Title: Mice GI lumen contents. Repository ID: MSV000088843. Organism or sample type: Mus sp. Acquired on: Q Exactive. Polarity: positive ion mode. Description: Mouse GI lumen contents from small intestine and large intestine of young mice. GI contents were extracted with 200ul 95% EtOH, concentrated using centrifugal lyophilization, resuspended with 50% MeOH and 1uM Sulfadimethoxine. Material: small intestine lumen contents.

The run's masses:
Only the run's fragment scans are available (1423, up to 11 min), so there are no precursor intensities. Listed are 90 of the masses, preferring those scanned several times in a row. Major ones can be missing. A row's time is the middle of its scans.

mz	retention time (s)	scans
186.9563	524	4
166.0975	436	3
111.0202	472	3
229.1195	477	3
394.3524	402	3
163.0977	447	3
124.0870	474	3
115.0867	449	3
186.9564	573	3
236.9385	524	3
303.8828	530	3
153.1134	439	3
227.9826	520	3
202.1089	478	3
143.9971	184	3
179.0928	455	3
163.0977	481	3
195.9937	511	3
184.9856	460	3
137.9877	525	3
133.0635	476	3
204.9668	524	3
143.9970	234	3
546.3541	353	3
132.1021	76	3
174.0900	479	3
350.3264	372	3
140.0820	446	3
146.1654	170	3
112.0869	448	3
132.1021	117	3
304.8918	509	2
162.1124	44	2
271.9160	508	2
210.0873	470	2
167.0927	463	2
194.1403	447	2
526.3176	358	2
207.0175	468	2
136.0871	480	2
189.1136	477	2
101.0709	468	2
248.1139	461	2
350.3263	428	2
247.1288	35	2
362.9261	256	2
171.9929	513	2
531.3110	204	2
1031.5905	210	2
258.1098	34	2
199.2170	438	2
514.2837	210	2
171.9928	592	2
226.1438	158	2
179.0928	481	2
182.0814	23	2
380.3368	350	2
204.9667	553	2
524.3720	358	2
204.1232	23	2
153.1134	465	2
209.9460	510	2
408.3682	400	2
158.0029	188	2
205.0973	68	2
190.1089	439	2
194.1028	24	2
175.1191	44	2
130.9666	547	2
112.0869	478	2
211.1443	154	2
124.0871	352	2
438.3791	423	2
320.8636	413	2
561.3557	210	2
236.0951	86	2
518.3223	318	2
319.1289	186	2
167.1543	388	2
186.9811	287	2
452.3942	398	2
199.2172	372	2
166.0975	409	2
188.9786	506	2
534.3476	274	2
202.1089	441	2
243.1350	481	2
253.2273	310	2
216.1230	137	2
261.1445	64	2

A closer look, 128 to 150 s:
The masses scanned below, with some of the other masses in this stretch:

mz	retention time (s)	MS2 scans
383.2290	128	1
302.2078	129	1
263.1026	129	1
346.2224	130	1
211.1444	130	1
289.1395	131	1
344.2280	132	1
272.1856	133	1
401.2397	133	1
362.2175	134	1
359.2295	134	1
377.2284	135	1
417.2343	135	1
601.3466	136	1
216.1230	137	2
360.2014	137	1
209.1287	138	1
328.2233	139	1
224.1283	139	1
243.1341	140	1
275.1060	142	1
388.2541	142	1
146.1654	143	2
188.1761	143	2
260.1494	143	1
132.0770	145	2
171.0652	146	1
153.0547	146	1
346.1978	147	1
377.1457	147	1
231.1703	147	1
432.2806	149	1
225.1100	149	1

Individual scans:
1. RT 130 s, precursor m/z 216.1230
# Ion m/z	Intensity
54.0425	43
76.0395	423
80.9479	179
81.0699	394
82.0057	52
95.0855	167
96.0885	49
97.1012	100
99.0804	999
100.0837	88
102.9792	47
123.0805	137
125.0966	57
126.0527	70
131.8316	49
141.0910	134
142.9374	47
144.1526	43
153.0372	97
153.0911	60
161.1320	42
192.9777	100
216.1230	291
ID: Fragment formulas: 141.0910 C8H13O2+, 123.0805 C8H11O+, 99.0804 C6H11O+, 95.0855 C7H11+, 81.0699 C6H9+, 76.0395 C2H6NO2+. Likely formula C10H17NO4 ([M+H]+, ion C10H18NO4+). Class: Carboxylic acids and derivatives.

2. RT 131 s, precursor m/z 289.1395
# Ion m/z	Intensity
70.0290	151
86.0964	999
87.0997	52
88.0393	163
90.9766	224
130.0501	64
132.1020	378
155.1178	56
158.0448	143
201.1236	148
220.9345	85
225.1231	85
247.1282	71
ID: Fragment formulas: 132.1020 C6H14NO2+, 88.0393 C3H6NO2+, 86.0964 C5H12N+, 70.0290 C3H4NO+. Likely formula C12H20N2O6 ([M+H]+, ion C12H21N2O6+). Class: Carboxylic acids and derivatives.

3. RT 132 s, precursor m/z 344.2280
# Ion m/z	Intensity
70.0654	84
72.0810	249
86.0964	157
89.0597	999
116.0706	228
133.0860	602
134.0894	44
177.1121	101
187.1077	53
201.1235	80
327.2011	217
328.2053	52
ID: Assigned product ions: 327.2011 C14H31O8+, 177.1121 C8H17O4+, 133.0860 C6H13O3+, 89.0597 C4H9O2+. Ion formula C14H34NO8+; adduct and structure open. Class: Organooxygen compounds.

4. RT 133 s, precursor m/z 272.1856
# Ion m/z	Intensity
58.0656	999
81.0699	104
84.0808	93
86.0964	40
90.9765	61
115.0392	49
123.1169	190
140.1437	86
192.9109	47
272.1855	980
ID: Fragment formulas: 123.1169 C9H15+, 84.0808 C5H10N+, 81.0699 C6H9+, 58.0656 C3H8N+. Likely formula C14H25NO4 ([M+H]+, ion C14H26NO4+). Class: Fatty Acyls.
Chance of each structure for C14H25NO4 [M+H]+: 25% COC(=O)CCC(=O)OC1CC(C)(C)NC(C)(C)C1; 23% CC1(C)CC(OC(=O)CCCC(=O)O)CC(C)(C)N1; 4% CC(CC(=O)OC1CC(C)(C)NC(C)(C)C1)C(=O)O; 48% something else

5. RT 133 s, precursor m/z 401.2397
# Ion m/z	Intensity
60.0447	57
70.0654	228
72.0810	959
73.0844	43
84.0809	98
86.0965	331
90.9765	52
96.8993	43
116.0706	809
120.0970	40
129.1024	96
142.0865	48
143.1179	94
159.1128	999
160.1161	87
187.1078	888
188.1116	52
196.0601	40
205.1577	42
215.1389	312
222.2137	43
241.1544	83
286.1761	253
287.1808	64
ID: Fragment formulas: 187.1078 C8H15N2O3+, 159.1128 C7H15N2O2+, 116.0706 C5H10NO2+, 72.0810 C4H10N+. Likely formula C18H32N4O6 ([M+H]+, ion C18H33N4O6+).

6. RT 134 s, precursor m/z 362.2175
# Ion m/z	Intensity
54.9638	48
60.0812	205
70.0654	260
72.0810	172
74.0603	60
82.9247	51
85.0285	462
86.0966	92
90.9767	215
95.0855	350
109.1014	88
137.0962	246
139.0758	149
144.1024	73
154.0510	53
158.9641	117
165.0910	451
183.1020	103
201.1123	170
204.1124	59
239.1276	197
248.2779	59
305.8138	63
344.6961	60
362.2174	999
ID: Peaks explained: 165.0910 C10H13O2+, 95.0855 C7H11+, 85.0285 C4H5O2+. Probably CAR 10:1;O3, C17H31NO7, as [M+H]+.

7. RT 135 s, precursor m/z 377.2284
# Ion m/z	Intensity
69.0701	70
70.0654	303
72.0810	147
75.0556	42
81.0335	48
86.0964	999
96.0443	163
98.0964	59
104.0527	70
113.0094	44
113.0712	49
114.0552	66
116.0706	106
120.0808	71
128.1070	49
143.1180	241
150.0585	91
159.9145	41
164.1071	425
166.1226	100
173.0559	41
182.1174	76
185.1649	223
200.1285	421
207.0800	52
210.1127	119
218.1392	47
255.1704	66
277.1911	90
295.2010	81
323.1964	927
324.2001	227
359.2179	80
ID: Assigned product ions: 323.1964 C17H27N2O4+, 164.1071 C10H14NO+, 86.0964 C5H12N+. Likely formula C17H32N2O7 ([M+H]+, ion C17H33N2O7+).

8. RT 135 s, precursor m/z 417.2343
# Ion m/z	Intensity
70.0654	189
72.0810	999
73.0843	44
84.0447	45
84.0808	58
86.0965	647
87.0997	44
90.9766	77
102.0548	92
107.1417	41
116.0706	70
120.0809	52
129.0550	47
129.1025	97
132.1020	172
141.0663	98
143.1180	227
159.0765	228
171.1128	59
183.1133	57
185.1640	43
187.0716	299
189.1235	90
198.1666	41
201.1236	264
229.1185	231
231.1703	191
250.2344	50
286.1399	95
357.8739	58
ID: Fragment formulas: 201.1236 C9H17N2O3+, 187.0716 C7H11N2O4+, 86.0965 C5H12N+, 72.0810 C4H10N+. Likely formula C18H32N4O7 ([M+H]+, ion C18H33N4O7+).

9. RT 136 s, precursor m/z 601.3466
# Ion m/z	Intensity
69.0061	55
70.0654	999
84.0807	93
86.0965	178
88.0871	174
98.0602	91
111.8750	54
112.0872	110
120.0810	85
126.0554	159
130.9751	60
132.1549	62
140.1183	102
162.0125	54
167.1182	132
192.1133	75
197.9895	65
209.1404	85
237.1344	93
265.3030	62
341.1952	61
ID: Low-mass fragments fit 167.1182 C9H15N2O+, 126.0554 C6H8NO2+, 88.0871 C3H10N3+, 86.0965 C5H12N+, 70.0654 C4H8N+.

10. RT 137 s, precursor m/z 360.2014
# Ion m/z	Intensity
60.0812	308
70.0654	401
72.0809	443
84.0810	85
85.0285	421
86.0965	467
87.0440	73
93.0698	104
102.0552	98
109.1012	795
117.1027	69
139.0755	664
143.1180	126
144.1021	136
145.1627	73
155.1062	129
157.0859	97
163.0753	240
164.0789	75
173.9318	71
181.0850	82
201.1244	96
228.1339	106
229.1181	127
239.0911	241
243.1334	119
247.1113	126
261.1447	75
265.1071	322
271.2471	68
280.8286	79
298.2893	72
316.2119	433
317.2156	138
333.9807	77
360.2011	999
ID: Likely formula C17H29NO7 ([M+H]+, ion C17H30NO7+).

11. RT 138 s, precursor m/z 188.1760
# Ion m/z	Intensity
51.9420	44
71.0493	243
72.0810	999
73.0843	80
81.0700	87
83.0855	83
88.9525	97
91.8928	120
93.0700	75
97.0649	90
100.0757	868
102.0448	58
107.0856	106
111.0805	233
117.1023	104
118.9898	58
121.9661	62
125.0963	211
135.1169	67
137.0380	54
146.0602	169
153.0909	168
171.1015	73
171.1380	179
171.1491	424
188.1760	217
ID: Assigned product ions: 171.1491 C9H19N2O+, 100.0757 C5H10NO+, 72.0810 C4H10N+, 71.0493 C4H7O+. Tentatively N1-Acetylspermidine, CC(=O)NCCCNCCCCN (C9H21N3O, [M+H]+). Class: Carboximidic acids and derivatives.
Chance of each structure for C9H21N3O [M+H]+: 64% N1-Acetylspermidine, CC(=O)NCCCNCCCCN; 36% something else

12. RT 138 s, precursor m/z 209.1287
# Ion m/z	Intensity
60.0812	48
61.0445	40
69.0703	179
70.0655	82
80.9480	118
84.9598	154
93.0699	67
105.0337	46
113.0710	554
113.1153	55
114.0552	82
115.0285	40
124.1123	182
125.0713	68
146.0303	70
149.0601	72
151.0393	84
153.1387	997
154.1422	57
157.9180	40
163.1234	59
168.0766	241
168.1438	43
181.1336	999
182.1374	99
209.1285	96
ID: Fragments: 181.1336 C10H17N2O+, 153.1387 C9H17N2+. Ion formula probably C11H17N2O2+.

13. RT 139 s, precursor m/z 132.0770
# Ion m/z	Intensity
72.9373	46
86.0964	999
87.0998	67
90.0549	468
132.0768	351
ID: Ion formula C4H10N3O2+; adduct and structure open. Much of the strong signal is not assigned to this ion.

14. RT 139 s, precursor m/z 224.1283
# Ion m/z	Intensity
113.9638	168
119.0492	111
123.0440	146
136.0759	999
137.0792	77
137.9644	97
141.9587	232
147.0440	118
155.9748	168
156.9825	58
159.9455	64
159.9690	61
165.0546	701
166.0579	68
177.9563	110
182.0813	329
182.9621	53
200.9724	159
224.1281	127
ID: Peaks explained: 182.0813 C9H12NO3+, 165.0546 C9H9O3+, 147.0440 C9H7O2+, 136.0759 C8H10NO+, 123.0440 C7H7O2+, 119.0492 C8H7O+. Ion formula C12H18NO3+; adduct and structure open. Class: Carboxylic acids and derivatives.

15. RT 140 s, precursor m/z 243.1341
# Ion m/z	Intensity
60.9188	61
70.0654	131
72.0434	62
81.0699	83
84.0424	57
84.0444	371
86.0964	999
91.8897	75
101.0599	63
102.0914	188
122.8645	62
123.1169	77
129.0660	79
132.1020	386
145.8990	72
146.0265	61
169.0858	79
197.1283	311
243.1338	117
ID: Peaks explained: 132.1020 C6H14NO2+, 86.0964 C5H12N+, 84.0444 C4H6NO+. Ion formula C11H19N2O4+; adduct and structure open. Class: Carboxylic acids and derivatives.
Chance of each structure: 22% Pyroglutamylleucine, CC(C)CC(NC(=O)C1CCC(=O)N1)C(=O)O as [M+H]+; 11% CC(C)CC1NC(=O)C(CCC(=O)O)NC1=O as [M+H]+; 6% Glu-Leu, CC(C)CC(NC(=O)C(N)CCC(=O)O)C(=O)O as [M+H-H2O]+; 4% PyroglutamylIsoleucine, CCC(C)C(NC(=O)C1CCC(=O)N1)C(=O)O as [M+H]+; 57% something else

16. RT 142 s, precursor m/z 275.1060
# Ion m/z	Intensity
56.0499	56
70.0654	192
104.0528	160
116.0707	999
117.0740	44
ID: Fragment formulas: 116.0707 C5H10NO2+, 104.0528 C4H10NS+, 70.0654 C4H8N+, 56.0499 C3H6N+. Likely formula C11H18N2O4S ([M+H]+, ion C11H19N2O4S+). Class: Carboxylic acids and derivatives.
Chance of each structure for C11H18N2O4S [M+H]+: 23% CSCCC(NC=O)C(=O)N1CCCC1C(=O)O (in silico); 77% something else

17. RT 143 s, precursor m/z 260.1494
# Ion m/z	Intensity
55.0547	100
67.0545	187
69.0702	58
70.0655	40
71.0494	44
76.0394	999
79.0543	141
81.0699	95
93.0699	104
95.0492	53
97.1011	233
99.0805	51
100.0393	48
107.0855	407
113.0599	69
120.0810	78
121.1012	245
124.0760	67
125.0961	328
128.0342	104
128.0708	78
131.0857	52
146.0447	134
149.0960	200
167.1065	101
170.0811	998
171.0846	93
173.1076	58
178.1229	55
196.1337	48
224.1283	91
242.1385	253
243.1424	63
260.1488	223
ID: Fragment formulas: 170.0811 C8H12NO3+, 125.0961 C8H13O+, 107.0855 C8H11+, 76.0394 C2H6NO2+. Likely formula C12H21NO5 ([M+H]+, ion C12H22NO5+). Class: Carboxylic acids and derivatives.

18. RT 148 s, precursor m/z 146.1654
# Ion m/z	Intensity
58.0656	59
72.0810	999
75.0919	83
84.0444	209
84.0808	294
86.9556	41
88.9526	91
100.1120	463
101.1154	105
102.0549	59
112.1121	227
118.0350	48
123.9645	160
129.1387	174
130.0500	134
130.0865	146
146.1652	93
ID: Peaks explained: 129.1387 C7H17N2+, 100.1120 C6H14N+, 75.0919 C3H11N2+, 72.0810 C4H10N+, 58.0656 C3H8N+. spermidine, NCCCCNCCCN; C7H19N3, [M+H]+. No standard was run. Class: Organonitrogen compounds.
Chance of each structure for C7H19N3 [M+H]+: 94% spermidine, NCCCCNCCCN; 6% something else

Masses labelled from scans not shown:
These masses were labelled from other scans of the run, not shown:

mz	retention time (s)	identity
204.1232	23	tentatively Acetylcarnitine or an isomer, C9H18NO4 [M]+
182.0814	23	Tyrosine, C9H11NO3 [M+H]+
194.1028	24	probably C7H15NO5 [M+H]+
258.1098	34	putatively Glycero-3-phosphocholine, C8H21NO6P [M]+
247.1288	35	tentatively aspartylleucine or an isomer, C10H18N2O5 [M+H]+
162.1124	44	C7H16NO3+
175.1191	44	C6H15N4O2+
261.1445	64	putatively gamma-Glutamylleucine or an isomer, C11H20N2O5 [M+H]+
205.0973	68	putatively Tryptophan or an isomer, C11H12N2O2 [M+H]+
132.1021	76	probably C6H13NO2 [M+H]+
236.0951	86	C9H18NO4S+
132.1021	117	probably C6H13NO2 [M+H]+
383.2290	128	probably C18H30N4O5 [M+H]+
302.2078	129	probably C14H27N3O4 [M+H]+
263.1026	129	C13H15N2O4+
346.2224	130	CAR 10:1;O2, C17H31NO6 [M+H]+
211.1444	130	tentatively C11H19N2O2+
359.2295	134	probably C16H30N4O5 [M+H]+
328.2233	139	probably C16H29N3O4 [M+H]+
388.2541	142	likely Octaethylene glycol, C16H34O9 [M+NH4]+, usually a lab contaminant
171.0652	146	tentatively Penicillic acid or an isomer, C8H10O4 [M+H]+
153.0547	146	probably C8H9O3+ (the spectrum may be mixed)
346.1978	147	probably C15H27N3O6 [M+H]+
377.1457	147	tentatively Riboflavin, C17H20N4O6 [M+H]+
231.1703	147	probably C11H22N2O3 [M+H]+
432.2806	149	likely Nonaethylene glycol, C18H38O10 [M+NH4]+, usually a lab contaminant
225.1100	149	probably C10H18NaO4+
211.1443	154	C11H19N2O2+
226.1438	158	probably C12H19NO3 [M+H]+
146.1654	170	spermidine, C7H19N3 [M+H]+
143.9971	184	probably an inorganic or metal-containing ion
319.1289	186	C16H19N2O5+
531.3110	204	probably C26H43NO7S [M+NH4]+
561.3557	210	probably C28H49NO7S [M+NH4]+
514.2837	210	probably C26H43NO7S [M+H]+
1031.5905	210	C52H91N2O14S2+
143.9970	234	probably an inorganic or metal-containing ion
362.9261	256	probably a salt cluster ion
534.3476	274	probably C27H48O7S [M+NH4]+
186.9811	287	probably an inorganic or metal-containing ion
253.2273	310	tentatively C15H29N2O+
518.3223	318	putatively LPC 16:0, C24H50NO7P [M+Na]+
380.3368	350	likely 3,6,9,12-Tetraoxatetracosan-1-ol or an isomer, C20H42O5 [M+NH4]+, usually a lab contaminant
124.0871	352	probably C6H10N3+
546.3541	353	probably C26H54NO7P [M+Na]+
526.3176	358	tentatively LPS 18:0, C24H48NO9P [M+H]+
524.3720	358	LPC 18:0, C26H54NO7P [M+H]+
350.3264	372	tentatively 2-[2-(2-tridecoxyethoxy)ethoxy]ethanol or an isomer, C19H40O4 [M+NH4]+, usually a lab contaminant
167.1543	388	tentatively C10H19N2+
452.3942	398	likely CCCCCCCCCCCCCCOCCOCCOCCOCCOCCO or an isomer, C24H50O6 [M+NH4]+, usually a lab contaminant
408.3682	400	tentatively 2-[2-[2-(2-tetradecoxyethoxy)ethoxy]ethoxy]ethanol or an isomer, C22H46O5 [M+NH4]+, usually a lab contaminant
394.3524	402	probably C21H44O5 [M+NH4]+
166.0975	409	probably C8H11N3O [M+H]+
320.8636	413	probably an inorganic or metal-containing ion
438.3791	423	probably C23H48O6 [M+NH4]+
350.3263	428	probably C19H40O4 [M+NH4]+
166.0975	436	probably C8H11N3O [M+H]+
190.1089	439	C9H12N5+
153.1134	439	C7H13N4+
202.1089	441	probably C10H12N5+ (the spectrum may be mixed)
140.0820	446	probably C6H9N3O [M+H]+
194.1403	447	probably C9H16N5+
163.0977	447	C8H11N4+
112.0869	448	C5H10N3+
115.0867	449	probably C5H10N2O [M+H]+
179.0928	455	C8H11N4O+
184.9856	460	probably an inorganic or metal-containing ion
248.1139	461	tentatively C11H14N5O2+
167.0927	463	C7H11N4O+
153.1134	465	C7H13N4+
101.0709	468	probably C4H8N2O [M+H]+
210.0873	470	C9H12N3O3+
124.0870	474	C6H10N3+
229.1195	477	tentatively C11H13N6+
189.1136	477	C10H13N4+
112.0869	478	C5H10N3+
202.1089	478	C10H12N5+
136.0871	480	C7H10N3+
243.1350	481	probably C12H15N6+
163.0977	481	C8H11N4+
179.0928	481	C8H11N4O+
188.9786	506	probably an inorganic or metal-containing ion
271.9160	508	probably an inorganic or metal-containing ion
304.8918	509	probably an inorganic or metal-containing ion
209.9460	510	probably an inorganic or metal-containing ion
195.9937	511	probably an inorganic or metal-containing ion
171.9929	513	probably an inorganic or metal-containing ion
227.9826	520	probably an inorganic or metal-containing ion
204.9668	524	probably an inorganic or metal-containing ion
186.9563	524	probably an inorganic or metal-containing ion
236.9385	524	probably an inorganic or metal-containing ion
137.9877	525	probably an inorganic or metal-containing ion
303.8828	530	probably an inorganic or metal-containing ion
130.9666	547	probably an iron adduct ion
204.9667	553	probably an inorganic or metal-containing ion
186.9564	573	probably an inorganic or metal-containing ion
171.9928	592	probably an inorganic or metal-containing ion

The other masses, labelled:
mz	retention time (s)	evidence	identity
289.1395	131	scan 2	probably C12H20N2O6 [M+H]+
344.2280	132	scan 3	C14H34NO8+
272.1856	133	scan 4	probably C14H25NO4 [M+H]+
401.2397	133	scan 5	probably C18H32N4O6 [M+H]+
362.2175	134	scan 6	likely CAR 10:1;O3, C17H31NO7 [M+H]+
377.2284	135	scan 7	probably C17H32N2O7 [M+H]+
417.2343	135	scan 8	probably C18H32N4O7 [M+H]+
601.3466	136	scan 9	unlabelled
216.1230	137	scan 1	probably C10H17NO4 [M+H]+
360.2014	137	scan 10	probably C17H29NO7 [M+H]+
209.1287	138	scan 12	tentatively C11H17N2O2+
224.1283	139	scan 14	C12H18NO3+
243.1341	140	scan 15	C11H19N2O4+
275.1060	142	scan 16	probably C11H18N2O4S [M+H]+
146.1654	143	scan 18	spermidine, C7H19N3 [M+H]+
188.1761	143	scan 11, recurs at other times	tentatively N1-Acetylspermidine, C9H21N3O [M+H]+ (perhaps background, or a peak's tail)
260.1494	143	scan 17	probably C12H21NO5 [M+H]+
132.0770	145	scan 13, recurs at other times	probably C4H10N3O2+ (the spectrum may be mixed) (perhaps background, or a peak's tail)
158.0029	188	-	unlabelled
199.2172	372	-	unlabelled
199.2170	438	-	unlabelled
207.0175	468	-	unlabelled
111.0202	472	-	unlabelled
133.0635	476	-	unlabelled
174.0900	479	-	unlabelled